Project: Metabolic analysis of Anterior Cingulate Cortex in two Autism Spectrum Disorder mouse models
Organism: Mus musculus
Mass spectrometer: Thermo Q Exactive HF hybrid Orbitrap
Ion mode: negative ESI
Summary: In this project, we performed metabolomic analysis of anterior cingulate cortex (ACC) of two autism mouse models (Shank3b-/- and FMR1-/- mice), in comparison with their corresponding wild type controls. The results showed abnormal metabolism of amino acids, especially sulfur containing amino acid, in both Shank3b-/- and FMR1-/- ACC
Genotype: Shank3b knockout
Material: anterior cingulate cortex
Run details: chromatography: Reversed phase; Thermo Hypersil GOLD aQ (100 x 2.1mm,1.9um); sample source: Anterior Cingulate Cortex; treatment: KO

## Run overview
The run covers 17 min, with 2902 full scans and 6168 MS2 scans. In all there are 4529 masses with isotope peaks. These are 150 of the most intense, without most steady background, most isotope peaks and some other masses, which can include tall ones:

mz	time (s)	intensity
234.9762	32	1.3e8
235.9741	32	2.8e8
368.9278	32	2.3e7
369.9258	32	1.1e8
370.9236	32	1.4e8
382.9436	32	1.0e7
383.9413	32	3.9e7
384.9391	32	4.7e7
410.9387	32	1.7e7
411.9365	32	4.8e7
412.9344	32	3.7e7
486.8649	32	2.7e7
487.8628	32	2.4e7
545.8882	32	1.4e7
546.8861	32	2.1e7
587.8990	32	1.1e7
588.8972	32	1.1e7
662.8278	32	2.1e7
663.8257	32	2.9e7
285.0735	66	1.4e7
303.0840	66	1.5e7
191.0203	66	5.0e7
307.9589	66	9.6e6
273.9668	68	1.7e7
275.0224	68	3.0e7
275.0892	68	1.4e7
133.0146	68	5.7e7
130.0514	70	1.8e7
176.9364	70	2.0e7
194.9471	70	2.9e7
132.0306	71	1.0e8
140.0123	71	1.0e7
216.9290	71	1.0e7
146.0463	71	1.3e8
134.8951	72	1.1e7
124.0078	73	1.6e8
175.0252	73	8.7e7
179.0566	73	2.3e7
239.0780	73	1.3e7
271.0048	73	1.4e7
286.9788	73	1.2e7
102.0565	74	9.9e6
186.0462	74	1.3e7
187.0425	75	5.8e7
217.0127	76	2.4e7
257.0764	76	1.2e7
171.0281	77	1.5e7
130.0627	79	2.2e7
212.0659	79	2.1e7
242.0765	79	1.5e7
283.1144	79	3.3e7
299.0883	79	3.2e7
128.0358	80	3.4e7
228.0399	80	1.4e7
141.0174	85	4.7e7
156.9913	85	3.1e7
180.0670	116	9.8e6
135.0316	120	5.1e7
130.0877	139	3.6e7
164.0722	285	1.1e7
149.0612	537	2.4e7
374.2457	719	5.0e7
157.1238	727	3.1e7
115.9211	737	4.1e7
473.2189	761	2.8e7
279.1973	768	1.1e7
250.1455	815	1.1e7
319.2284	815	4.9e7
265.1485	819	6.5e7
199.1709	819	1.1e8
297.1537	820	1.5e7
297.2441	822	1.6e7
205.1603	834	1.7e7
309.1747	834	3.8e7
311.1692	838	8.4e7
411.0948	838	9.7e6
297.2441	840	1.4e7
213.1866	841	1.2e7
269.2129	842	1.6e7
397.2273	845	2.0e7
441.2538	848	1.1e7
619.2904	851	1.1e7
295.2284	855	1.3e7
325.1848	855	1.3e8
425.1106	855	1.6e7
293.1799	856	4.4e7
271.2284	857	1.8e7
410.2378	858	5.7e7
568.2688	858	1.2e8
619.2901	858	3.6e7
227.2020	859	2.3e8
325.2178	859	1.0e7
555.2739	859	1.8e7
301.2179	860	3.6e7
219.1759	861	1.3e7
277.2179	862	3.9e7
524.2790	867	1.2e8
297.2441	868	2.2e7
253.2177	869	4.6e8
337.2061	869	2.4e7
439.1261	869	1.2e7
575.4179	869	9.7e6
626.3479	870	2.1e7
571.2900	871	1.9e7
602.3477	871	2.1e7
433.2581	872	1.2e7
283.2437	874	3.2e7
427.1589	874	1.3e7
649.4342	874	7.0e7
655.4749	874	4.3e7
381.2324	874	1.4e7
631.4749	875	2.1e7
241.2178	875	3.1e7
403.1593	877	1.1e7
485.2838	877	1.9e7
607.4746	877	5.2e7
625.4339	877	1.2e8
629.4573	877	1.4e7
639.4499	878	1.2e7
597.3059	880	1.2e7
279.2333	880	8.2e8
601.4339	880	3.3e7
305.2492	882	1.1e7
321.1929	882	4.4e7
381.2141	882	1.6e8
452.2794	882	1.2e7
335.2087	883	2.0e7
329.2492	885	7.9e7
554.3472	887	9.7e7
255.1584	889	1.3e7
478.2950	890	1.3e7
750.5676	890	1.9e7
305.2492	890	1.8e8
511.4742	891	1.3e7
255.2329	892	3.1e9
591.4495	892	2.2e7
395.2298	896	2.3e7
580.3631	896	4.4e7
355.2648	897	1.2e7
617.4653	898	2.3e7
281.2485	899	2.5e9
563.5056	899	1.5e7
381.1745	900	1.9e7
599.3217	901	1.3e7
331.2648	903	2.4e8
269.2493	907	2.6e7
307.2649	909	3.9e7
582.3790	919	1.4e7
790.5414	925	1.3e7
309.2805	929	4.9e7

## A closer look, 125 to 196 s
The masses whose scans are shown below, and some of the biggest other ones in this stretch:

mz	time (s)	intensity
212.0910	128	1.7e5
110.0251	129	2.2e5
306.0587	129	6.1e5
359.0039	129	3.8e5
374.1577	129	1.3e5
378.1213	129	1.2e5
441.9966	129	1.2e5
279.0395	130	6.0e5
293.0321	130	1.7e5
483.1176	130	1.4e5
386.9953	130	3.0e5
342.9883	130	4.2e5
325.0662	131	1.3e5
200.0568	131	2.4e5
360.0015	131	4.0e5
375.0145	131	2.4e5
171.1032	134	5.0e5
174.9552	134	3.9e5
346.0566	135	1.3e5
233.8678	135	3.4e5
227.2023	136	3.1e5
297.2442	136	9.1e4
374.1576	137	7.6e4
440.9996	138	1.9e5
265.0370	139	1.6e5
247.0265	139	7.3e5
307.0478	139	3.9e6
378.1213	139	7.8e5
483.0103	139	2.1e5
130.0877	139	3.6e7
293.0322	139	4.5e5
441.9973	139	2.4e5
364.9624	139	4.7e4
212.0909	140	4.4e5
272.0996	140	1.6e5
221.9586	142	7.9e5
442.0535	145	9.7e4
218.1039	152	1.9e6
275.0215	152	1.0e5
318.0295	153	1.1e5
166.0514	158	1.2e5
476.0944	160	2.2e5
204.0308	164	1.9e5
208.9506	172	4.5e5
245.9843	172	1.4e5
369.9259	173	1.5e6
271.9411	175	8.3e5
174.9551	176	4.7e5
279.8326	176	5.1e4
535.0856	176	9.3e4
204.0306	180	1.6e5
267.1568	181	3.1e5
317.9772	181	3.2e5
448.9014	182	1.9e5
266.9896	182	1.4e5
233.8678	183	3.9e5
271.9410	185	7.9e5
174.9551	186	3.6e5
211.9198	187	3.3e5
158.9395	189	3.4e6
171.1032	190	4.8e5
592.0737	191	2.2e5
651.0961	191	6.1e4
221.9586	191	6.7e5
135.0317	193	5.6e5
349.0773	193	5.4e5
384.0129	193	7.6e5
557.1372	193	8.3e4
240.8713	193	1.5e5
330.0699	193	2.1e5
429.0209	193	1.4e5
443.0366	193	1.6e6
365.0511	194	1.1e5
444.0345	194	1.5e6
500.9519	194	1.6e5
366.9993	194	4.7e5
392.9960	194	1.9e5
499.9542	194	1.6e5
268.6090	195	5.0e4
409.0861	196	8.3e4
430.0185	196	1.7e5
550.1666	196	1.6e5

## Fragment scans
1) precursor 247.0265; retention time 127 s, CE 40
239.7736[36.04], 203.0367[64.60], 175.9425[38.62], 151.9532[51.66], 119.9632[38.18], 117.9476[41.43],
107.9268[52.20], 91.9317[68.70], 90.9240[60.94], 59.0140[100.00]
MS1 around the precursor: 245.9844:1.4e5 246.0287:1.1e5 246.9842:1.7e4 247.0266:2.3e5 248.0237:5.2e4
Likely inorganic or metal-containing ion. (p = 0.80)

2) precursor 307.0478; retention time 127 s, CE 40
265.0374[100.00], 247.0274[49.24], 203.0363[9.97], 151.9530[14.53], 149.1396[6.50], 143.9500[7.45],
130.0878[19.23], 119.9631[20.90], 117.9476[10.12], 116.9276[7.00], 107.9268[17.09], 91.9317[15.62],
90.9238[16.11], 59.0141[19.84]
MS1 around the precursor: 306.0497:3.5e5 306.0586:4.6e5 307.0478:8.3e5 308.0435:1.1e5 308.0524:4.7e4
Ion formula probably C14H11O8-. Some main peaks are unassigned, so the spectrum may be mixed.

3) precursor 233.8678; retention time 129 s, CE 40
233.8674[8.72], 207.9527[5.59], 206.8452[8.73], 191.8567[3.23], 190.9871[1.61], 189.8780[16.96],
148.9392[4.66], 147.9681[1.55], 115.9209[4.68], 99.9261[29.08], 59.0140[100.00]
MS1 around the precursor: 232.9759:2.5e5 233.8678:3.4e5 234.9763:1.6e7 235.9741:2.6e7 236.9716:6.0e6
Likely inorganic or metal-containing ion. (p = 0.80)

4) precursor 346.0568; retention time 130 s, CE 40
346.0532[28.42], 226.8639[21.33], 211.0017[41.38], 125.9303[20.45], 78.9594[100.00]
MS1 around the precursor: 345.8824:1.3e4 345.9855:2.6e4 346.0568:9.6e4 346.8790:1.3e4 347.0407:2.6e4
Likely adenosine 5'-monophosphate, Nc1ncnc2c1ncn2C1OC(COP(=O)(O)O)C(O)C1O or a close isomer (C10H14N5O7P, [M-H]-). (p = 0.84).
Assigned peaks:
- m/z 346.0532 C10H13N5O7P- (precursor)
- m/z 211.0017 C5H8O7P-
- m/z 78.9594 O3P-

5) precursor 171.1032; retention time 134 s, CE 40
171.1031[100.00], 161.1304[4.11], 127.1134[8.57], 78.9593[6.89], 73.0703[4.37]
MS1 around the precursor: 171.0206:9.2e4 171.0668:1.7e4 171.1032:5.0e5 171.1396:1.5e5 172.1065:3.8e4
The ion is C9H15O3-.

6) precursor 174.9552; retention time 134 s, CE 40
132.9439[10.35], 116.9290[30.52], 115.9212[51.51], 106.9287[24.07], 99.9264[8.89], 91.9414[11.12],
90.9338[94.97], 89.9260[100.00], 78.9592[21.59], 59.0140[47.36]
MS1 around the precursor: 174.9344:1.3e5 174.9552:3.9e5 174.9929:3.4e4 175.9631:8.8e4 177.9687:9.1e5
Likely inorganic or metal-containing ion. (p = 0.80)

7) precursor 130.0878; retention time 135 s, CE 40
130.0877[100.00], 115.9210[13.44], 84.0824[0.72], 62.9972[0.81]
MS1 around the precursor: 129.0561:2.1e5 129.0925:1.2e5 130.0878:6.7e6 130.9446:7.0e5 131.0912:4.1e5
The ion is C6H12NO2-.

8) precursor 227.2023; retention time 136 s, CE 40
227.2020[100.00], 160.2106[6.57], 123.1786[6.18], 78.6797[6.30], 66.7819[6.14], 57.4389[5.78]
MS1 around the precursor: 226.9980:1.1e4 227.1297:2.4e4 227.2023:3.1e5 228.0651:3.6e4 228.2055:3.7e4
The ion is C14H27O2-. A better scan would help confirm this.

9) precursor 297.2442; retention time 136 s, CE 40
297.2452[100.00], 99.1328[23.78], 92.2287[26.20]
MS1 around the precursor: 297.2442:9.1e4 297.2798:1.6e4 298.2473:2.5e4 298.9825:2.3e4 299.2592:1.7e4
Ion formula probably C18H33O3-. A better scan would help confirm this.

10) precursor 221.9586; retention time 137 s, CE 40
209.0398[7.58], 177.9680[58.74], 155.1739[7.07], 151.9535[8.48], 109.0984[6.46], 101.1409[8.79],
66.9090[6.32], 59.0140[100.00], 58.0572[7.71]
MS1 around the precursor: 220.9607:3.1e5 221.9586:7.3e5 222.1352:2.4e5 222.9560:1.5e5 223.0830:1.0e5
Mass differences fit CO2 to 177.9680. No confident formula. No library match.

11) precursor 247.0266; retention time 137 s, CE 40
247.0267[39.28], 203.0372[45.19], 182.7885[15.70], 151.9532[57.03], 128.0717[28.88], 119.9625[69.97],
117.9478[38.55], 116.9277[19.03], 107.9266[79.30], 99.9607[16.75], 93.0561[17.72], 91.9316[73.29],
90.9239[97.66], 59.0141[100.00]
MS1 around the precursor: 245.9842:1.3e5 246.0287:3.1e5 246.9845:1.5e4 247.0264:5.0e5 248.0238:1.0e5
Appears at about the same time as scan 2, and together they fit one molecule, C12H8O6, as [M+CH3COO]- there and [M-H]- here. Without that clue: Likely inorganic or metal-containing ion. (p = 0.80)

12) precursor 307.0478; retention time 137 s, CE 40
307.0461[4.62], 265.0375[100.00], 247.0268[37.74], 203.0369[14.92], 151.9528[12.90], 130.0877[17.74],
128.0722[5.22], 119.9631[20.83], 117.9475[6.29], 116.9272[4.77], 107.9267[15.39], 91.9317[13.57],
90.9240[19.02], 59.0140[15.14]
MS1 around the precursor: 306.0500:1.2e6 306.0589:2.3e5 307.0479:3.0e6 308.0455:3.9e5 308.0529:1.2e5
Ion formula probably C14H11O8-.

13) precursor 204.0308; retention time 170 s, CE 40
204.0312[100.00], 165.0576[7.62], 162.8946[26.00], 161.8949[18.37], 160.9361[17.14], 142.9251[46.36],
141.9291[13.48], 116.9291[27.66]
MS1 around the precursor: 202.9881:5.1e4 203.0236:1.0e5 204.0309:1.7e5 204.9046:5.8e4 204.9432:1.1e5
Likely inorganic or metal-containing ion. (p = 0.80)

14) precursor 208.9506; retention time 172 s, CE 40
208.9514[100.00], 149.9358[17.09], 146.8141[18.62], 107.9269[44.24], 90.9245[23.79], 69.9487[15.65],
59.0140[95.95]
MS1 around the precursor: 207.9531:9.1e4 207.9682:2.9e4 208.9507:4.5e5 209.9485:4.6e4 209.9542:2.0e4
Likely inorganic or metal-containing ion. (p = 0.80)

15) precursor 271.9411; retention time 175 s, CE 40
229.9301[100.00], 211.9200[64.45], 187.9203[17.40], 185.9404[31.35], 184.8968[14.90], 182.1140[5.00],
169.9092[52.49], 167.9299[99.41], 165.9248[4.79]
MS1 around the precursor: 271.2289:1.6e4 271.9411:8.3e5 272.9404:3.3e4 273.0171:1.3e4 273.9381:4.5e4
Likely inorganic or metal-containing ion. (p = 0.80)

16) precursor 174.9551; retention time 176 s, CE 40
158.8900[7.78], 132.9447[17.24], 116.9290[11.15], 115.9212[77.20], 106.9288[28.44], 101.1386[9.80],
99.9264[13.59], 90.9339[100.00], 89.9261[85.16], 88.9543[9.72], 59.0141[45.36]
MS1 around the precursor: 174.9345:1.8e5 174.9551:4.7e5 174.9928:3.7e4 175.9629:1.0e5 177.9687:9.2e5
Likely inorganic or metal-containing ion. (p = 0.80)

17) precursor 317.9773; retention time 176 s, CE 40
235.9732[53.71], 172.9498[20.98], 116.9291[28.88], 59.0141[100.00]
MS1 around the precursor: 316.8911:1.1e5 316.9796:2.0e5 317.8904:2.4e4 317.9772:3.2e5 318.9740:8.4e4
Likely inorganic or metal-containing ion. (p = 0.65)

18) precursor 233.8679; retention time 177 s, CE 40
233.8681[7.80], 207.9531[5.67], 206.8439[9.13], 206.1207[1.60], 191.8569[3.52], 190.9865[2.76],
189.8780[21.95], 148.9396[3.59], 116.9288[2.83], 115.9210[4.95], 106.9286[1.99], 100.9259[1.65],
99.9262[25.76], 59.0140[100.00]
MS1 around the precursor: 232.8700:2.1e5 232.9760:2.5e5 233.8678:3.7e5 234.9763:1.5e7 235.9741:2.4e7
Likely inorganic or metal-containing ion. (p = 0.80)

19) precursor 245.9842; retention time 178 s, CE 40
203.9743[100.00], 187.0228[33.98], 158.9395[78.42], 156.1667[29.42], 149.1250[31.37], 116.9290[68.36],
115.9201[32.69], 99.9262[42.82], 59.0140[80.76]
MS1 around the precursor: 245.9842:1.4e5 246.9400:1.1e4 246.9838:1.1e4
Likely inorganic or metal-containing ion. (p = 0.80)

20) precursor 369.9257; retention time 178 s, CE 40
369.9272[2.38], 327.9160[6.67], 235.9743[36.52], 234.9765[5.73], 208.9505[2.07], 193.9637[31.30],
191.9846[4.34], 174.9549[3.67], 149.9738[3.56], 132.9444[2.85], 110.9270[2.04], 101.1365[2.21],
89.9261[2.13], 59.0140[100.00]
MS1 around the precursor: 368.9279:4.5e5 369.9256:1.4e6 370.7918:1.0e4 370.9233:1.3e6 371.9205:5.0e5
Likely inorganic or metal-containing ion. (p = 0.80)

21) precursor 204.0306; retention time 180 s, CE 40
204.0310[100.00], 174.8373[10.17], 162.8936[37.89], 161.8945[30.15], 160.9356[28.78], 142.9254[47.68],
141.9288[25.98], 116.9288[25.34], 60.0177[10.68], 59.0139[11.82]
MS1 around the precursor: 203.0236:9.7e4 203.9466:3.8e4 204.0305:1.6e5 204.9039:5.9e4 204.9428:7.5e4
Likely inorganic or metal-containing ion. (p = 0.80)

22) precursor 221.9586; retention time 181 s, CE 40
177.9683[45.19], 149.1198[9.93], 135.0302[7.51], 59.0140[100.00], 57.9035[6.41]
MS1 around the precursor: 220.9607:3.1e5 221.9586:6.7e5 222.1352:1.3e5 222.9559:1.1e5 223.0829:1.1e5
Mass differences fit CO2 to 177.9683. No confident formula. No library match.

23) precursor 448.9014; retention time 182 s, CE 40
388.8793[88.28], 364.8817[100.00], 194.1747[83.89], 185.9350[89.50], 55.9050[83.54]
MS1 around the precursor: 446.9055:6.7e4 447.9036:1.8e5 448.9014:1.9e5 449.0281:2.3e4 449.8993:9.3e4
Likely inorganic or metal-containing ion. (p = 0.65)

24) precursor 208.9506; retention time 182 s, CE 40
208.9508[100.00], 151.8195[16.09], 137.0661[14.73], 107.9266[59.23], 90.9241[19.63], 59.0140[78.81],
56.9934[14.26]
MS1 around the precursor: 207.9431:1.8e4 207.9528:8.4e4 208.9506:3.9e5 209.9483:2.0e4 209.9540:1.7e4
Likely inorganic or metal-containing ion. (p = 0.80)

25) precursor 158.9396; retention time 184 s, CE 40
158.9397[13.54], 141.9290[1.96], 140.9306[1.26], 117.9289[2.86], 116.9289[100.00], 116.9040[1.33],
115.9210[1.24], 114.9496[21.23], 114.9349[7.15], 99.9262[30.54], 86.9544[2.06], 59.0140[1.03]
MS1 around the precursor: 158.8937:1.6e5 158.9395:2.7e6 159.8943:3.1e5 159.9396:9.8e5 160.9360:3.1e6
Likely inorganic or metal-containing ion. (p = 0.80)

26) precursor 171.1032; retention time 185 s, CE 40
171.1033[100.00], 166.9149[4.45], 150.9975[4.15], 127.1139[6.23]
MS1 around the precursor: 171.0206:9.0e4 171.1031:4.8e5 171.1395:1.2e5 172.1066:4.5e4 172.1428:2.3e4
The ion is C9H15O3-.

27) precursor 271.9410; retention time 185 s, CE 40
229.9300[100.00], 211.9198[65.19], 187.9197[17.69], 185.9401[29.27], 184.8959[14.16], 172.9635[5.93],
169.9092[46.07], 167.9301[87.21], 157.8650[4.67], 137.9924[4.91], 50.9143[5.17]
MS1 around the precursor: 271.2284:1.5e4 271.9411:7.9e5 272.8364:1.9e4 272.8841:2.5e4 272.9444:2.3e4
Likely inorganic or metal-containing ion. (p = 0.80)

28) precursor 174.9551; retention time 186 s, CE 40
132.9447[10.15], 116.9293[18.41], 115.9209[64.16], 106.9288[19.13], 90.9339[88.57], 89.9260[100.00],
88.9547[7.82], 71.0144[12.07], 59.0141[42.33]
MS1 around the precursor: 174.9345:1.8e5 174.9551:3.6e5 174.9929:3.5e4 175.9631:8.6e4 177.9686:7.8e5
Likely inorganic or metal-containing ion. (p = 0.80)

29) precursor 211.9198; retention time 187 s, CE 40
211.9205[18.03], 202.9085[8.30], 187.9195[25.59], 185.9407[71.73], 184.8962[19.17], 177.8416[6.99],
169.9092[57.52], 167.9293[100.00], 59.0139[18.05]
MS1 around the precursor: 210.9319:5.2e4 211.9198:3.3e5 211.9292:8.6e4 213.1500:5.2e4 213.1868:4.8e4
Likely inorganic or metal-containing ion. (p = 0.80)

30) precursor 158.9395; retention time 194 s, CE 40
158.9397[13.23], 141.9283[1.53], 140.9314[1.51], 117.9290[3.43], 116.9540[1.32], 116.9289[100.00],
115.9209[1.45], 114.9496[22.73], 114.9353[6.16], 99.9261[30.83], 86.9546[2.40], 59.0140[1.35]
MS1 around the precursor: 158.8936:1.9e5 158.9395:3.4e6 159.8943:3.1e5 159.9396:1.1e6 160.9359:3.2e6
Likely inorganic or metal-containing ion. (p = 0.80)

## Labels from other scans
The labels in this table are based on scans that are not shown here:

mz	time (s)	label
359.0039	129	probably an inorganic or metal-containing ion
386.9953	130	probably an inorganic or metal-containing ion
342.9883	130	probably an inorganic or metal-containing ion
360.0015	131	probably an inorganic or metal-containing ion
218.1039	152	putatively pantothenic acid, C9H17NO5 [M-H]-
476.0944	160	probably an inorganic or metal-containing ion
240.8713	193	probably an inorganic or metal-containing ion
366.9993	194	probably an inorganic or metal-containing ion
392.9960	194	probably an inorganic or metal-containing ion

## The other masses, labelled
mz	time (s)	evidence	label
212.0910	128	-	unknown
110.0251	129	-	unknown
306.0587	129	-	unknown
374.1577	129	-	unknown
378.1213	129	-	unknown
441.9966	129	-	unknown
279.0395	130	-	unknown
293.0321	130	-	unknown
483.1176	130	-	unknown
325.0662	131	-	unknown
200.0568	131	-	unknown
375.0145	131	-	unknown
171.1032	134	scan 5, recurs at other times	probably C9H15O3- (perhaps background, or a peak's tail)
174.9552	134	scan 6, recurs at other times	probably an inorganic or metal-containing ion (perhaps background, or a peak's tail)
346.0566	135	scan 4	likely adenosine 5'-monophosphate or an isomer, C10H14N5O7P [M-H]-
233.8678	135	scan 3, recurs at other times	probably an inorganic or metal-containing ion (perhaps background, or a peak's tail)
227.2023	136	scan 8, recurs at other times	probably C14H27O2- (perhaps background, or a peak's tail)
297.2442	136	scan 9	tentatively C18H33O3-
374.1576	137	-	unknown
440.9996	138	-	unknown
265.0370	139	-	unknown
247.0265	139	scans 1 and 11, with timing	probably [M-H]- of the molecule that gives 307.0478 (tentatively C12H8O6)
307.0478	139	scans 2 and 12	tentatively C14H11O8- (the spectrum may be mixed), which with 247.0265 and 293.0322 fits [M+CH3COO]- of C12H8O6
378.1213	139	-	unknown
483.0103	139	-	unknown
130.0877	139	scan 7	probably C6H12NO2-
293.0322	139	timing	probably [M+HCOO]- of the molecule that gives 307.0478 (tentatively C12H8O6)
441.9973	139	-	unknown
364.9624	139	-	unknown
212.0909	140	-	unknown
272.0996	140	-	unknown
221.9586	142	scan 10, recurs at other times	unknown (perhaps background, or a peak's tail)
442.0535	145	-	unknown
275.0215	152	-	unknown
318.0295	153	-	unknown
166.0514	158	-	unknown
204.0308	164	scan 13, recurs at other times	probably an inorganic or metal-containing ion (perhaps background, or a peak's tail)
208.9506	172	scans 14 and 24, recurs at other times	probably an inorganic or metal-containing ion (perhaps background, or a peak's tail)
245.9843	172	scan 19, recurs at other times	probably an inorganic or metal-containing ion (perhaps background, or a peak's tail)
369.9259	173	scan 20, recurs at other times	probably an inorganic or metal-containing ion (perhaps background, or a peak's tail)
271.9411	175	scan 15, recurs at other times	probably an inorganic or metal-containing ion (perhaps background, or a peak's tail)
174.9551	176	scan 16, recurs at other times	probably an inorganic or metal-containing ion (perhaps background, or a peak's tail)
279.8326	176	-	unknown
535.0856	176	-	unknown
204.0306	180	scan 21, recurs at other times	probably an inorganic or metal-containing ion (perhaps background, or a peak's tail)
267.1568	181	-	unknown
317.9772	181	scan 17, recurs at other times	probably an inorganic or metal-containing ion (perhaps background, or a peak's tail)
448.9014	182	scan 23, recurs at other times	probably an inorganic or metal-containing ion (perhaps background, or a peak's tail)
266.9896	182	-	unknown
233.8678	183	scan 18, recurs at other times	probably an inorganic or metal-containing ion (perhaps background, or a peak's tail)
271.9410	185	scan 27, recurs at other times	probably an inorganic or metal-containing ion (perhaps background, or a peak's tail)
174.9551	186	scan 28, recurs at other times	probably an inorganic or metal-containing ion (perhaps background, or a peak's tail)
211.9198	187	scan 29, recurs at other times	probably an inorganic or metal-containing ion (perhaps background, or a peak's tail)
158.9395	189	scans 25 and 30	probably an inorganic or metal-containing ion
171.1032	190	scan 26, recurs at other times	probably C9H15O3- (perhaps background, or a peak's tail)
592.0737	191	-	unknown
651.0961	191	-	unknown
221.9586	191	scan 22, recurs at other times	unknown (perhaps background, or a peak's tail)
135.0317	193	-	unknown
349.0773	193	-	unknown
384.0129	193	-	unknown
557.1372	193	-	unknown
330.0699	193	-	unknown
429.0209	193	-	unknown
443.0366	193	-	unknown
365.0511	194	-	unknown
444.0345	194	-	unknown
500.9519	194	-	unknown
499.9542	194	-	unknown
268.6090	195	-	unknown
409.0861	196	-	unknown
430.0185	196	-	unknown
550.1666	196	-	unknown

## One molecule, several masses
- At 139 s, 3 masses probably come from one molecule, C12H8O6: 307.0478 [M+CH3COO]-, 247.0265 [M-H]- and 293.0322 [M+HCOO]-.